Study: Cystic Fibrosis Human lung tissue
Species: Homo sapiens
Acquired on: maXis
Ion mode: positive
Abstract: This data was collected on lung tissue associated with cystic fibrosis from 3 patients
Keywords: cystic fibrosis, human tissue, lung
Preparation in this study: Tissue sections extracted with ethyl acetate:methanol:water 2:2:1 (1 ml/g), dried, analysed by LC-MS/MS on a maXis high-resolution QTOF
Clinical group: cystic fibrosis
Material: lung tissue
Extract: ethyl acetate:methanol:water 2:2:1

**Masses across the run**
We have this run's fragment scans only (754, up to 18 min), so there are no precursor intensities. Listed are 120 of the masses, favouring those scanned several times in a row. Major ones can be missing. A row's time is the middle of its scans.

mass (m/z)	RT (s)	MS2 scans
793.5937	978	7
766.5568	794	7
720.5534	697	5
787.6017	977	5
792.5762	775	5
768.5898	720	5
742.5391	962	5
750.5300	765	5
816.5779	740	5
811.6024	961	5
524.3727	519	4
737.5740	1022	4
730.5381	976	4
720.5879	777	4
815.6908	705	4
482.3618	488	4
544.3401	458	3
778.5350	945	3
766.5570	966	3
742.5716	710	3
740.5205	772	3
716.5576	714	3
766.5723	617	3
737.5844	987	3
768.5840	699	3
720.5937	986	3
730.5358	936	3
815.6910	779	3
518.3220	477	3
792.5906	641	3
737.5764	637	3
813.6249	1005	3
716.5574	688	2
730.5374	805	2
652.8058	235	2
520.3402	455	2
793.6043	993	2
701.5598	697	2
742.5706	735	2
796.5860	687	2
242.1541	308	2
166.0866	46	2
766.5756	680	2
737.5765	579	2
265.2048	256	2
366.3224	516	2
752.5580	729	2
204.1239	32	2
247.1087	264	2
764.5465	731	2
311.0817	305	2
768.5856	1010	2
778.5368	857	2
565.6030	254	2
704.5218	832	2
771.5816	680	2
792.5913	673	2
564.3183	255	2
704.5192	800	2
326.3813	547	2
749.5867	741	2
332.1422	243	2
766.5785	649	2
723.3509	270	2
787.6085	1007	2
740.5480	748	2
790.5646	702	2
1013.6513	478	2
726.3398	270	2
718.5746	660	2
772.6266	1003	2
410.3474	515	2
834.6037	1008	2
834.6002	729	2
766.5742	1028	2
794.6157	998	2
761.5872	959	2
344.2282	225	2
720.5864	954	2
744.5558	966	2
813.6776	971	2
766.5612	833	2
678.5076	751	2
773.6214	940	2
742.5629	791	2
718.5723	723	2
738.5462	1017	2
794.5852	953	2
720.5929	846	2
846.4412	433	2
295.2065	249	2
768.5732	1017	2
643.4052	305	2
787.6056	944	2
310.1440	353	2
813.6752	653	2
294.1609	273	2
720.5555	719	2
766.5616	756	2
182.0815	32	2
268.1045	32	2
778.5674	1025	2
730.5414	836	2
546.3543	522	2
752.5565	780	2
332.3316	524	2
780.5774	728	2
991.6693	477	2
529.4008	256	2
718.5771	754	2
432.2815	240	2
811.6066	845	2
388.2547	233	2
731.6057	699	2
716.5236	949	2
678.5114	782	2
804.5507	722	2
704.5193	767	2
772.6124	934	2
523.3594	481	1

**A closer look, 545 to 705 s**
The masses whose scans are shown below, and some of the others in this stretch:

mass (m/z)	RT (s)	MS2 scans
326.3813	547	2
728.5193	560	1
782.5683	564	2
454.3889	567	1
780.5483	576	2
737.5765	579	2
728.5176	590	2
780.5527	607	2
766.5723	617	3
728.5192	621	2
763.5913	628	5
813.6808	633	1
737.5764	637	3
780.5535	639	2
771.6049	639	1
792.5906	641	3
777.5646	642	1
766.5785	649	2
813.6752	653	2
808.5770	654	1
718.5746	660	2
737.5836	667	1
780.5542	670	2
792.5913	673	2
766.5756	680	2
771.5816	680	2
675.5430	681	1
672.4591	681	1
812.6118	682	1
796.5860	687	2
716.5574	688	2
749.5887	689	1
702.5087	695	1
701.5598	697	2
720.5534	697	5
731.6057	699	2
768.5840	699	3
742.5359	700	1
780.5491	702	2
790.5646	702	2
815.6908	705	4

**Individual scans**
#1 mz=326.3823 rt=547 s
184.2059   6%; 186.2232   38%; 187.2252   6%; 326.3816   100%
[M]+ of C22H48N; probably Didecyl-dimethylammonium, CCCCCCCCCC[N+](C)(C)CCCCCCCCCC or a near isomer. A better scan would help confirm this.
Assigned peaks: 326.3816 = C22H48N+ (precursor); 186.2232 = C12H28N+ loss of C10H20; 184.2059 = C12H26N+ loss of C10H22

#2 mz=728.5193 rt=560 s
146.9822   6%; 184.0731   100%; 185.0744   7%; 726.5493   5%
Tentative composition C38H76NNaO8P+. This ion alone may not settle the call.
Assigned peaks: 146.9822 = C2H5NaO4P+

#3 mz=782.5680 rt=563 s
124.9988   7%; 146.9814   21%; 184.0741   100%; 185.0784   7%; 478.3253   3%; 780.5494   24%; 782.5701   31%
Tentative composition C44H81NO8P+.

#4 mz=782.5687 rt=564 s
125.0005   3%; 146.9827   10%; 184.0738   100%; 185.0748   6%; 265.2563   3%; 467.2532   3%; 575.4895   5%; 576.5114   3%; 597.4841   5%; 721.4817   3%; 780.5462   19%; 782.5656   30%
Tentative composition C44H81NO8P+. Likely class: Glycerophospholipids.
Assigned peaks: 782.5656 = C44H81NO8P+ (precursor); 146.9827 = C4H4O4P+

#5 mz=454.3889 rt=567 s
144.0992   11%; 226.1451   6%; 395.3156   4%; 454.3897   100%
Tentative composition C27H52NO4+.

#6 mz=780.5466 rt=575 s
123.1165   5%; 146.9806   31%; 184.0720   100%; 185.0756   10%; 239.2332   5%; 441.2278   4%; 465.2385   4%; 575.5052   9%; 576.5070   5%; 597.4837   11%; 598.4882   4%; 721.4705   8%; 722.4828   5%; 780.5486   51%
Tentative composition C42H80NNaO8P+.
Assigned peaks: 780.5486 = C42H80NNaO8P+ (precursor); 465.2385 = C23H39NaO6P+; 146.9806 = C2H5NaO4P+; 123.1165 = C9H15+

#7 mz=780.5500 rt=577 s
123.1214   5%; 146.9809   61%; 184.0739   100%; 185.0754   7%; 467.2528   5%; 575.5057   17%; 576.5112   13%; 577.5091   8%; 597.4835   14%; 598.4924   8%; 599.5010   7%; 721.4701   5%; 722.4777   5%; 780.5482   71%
Tentative composition C42H80NNaO8P+.
Assigned peaks: 780.5482 = C42H80NNaO8P+ (precursor); 722.4777 = C38H70NNaO8P+ loss of C4H10; 467.2528 = C23H41NaO6P+; 146.9809 = C2H5NaO4P+

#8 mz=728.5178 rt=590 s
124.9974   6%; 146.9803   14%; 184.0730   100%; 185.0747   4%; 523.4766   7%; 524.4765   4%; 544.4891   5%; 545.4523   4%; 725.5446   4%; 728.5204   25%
Tentative composition C38H76NNaO8P+. Likely class: Glycerophospholipids.

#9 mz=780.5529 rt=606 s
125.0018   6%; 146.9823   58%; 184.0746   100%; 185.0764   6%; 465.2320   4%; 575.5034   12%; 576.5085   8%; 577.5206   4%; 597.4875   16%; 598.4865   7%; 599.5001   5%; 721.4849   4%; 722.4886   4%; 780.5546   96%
Tentative composition C42H80NNaO8P+. Likely class: Glycerophospholipids.
Assigned peaks: 780.5546 = C42H80NNaO8P+ (precursor); 146.9823 = C2H5NaO4P+

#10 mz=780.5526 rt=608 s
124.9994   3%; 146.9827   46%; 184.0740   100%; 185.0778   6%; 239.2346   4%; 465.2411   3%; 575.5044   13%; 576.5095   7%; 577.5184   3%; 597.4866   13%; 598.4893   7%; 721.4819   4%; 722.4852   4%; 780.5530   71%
Tentative composition C42H80NNaO8P+.
Assigned peaks: 780.5530 = C42H80NNaO8P+ (precursor); 721.4819 = C39H71NaO8P+ loss of C3H9N; 598.4893 = C33H70NNaO4P+ loss of C9H10O4

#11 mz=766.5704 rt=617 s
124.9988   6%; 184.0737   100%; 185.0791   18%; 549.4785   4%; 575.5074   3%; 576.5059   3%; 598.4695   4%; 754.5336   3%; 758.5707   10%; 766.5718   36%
The ion is C44H81NO7P+. A better scan would help confirm this.

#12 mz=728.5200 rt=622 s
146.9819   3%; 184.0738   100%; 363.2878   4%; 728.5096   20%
Ion C40H75NO8P+, likely [M+H]+ of C40H74NO8P; structure open.
Assigned peaks: 363.2878 = C23H39O3+

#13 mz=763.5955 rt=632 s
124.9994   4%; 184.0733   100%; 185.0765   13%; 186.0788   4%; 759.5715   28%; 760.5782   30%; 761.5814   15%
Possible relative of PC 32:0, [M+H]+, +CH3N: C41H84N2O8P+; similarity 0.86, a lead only.

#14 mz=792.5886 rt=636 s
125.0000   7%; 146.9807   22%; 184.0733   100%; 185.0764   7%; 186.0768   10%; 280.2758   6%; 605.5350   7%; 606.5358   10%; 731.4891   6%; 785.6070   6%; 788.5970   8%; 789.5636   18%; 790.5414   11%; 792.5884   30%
Probably PC O-38:6, C46H82NO7P, as [M+H]+.

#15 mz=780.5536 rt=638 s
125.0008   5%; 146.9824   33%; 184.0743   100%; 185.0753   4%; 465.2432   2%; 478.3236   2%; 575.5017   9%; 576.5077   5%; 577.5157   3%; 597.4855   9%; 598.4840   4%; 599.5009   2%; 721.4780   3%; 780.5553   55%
Tentative composition C42H80NNaO8P+.
Assigned peaks: 780.5553 = C42H80NNaO8P+ (precursor); 146.9824 = C2H5NaO4P+

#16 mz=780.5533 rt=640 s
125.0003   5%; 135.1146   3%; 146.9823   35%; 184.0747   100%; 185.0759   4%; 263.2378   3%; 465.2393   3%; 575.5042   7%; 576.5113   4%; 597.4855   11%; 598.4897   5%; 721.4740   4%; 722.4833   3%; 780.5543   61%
Tentative composition C42H80NNaO8P+. Likely class: Glycerophospholipids.
Assigned peaks: 780.5543 = C42H80NNaO8P+ (precursor); 146.9823 = C2H5NaO4P+

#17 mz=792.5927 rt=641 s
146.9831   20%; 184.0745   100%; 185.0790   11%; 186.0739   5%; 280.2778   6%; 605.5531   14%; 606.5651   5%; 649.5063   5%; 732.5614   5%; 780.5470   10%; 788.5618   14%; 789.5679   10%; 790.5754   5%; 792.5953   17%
Probably PC O-38:6, C46H82NO7P, as [M+H]+.
Assigned peaks: 792.5953 = C46H83NO7P+ (precursor); 606.5651 = C42H72NO+ loss of C4H11O6P; 605.5531 = C39H73O4+ loss of C7H10NO3P; 146.9831 = C4H4O4P+

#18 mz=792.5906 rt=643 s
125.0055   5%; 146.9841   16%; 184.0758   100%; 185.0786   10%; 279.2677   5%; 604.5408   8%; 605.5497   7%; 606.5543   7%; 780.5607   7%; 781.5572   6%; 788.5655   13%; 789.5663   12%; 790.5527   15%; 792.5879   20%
Probably PC O-38:6, C46H82NO7P, as [M+H]+.
Assigned peaks: 792.5879 = C46H83NO7P+ (precursor); 606.5543 = C35H77NO4P+ loss of C11H6O3; 605.5497 = C39H73O4+ loss of C7H10NO3P; 279.2677 = C19H35O+; 146.9841 = C4H4O4P+

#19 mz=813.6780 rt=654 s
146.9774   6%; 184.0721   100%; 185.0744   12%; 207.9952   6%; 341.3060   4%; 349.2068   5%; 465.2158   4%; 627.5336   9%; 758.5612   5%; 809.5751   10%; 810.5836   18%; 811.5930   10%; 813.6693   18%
Ion C47H94N2O6P+, likely [M+H]+ of C47H93N2O6P; structure open.

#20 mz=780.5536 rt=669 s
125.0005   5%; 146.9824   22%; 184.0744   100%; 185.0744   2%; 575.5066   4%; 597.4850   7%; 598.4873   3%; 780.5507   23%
Tentative composition C42H80NNaO8P+.
Assigned peaks: 780.5507 = C42H80NNaO8P+ (precursor); 146.9824 = C2H5NaO4P+

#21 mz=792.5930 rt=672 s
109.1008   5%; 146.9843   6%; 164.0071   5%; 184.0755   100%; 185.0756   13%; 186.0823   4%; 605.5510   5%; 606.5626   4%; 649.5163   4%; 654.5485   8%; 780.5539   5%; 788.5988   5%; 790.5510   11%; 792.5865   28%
Ion C46H83NO7P+, likely [M+H]+ of C46H82NO7P; structure open.
Assigned peaks: 792.5865 = C46H83NO7P+ (precursor); 605.5510 = C39H73O4+ loss of C7H10NO3P; 146.9843 = C4H4O4P+; 109.1008 = C8H13+

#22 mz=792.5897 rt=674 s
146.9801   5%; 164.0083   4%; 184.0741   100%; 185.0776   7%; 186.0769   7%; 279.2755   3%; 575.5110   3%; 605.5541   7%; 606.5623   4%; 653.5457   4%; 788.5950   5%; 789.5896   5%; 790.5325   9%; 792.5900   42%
Ion C46H83NO7P+, likely [M+H]+ of C46H82NO7P; structure open.
Assigned peaks: 792.5900 = C46H83NO7P+ (precursor); 605.5541 = C39H73O4+ loss of C7H10NO3P

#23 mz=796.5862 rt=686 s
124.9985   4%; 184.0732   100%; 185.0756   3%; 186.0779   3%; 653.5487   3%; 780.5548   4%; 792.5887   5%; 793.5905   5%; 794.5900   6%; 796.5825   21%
The ion is C45H83NO8P+.
Assigned peaks: 796.5825 = C45H83NO8P+ (precursor); 780.5548 = C44H79NO8P+ loss of CH4

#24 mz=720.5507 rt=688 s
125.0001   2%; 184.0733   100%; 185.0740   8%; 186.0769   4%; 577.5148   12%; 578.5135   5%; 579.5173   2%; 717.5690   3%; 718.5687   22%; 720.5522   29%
Probably PC 31:0, C39H78NO8P, as [M+H]+. A better scan would help confirm this.
Assigned peaks: 720.5522 = C39H79NO8P+ (precursor); 578.5135 = C36H68NO4+

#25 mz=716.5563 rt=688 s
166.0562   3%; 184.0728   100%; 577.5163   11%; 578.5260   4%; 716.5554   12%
Ion C40H79NO7P+, likely [M+H]+ of C40H78NO7P; structure open.

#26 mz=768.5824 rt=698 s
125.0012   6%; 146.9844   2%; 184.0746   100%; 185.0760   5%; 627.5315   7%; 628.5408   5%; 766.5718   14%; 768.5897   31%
Tentative composition C44H81NO7P+. The selected precursor is its M+2 isotope peak.

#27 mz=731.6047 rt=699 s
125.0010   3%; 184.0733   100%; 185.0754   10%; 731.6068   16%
The ion is C41H84N2O6P+. A better scan would help confirm this.

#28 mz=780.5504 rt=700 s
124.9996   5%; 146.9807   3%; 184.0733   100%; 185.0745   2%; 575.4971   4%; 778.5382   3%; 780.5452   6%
Tentative composition C44H79NO8P+. A better scan would help confirm this.

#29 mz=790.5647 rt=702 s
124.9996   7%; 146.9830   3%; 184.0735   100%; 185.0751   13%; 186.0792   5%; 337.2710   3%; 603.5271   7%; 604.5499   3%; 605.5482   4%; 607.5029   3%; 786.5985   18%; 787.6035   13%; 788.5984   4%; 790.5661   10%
Ion C42H81NO10P+, likely [M+H]+ of C42H80NO10P; structure open.

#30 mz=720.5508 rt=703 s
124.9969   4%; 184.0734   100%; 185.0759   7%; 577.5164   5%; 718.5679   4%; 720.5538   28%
Probably PC 31:0, C39H78NO8P, as [M+H]+. A better scan would help confirm this.

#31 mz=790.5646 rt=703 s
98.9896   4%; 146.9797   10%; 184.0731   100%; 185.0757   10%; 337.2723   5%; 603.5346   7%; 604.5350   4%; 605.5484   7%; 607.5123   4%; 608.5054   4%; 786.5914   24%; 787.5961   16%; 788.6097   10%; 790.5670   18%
Ion C42H81NO10P+, likely [M+H]+ of C42H80NO10P; structure open. Likely class: Glycerophospholipids.
Assigned peaks: 790.5670 = C42H81NO10P+ (precursor); 603.5346 = C39H71O4+ loss of C3H10NO6P; 337.2723 = C21H37O3+

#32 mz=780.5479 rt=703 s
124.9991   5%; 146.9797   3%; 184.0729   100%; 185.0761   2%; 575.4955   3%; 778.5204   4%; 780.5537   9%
Tentative composition C44H79NO8P+. A better scan would help confirm this.

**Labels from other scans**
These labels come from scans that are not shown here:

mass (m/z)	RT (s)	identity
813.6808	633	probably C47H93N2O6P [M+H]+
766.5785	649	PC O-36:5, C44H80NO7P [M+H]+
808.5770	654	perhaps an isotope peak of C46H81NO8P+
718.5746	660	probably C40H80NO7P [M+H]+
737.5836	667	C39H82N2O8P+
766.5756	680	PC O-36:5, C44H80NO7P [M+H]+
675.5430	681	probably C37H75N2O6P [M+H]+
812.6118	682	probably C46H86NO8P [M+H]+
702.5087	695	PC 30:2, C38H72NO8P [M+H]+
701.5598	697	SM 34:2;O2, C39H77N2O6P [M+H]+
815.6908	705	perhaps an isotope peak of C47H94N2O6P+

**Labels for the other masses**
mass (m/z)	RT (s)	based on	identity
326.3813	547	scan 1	likely Didecyl-dimethylammonium or an isomer, C22H48N [M]+, usually a lab contaminant
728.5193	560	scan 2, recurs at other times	tentatively C38H76NNaO8P+ (perhaps background, or a peak's tail)
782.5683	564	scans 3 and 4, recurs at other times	tentatively C44H81NO8P+ (perhaps background, or a peak's tail)
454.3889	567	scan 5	tentatively C27H52NO4+
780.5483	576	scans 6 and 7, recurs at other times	tentatively C42H80NNaO8P+ (perhaps background, or a peak's tail)
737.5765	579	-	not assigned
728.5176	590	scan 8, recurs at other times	tentatively C38H76NNaO8P+ (perhaps background, or a peak's tail)
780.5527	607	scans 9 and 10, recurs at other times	tentatively C42H80NNaO8P+ (perhaps background, or a peak's tail)
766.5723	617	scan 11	probably C44H81NO7P+
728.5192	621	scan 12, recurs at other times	probably C40H74NO8P [M+H]+ (perhaps background, or a peak's tail)
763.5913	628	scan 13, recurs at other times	not assigned (perhaps background, or a peak's tail)
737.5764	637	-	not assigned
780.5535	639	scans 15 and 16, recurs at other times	tentatively C42H80NNaO8P+ (perhaps background, or a peak's tail)
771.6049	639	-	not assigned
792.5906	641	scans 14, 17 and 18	likely PC O-38:6, C46H82NO7P [M+H]+
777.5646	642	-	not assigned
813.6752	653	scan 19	probably C47H93N2O6P [M+H]+
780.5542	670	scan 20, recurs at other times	tentatively C42H80NNaO8P+ (perhaps background, or a peak's tail)
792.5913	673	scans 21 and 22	probably C46H82NO7P [M+H]+
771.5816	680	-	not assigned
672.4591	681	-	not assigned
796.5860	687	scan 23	C45H83NO8P+
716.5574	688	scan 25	probably C40H78NO7P [M+H]+
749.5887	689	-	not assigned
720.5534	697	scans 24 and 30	likely PC 31:0, C39H78NO8P [M+H]+
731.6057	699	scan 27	probably C41H84N2O6P+
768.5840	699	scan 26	perhaps an isotope peak of C44H81NO7P+
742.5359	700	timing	probably [M+Na]+ of the molecule that gives 720.5534 (likely PC 31:0)
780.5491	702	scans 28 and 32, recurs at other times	tentatively C44H79NO8P+ (perhaps background, or a peak's tail)
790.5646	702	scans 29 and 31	probably C42H80NO10P [M+H]+

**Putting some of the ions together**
- At 697 s, 2 masses probably come from one molecule, likely PC 31:0 (C39H78NO8P): 720.5534 [M+H]+ and 742.5359 [M+Na]+.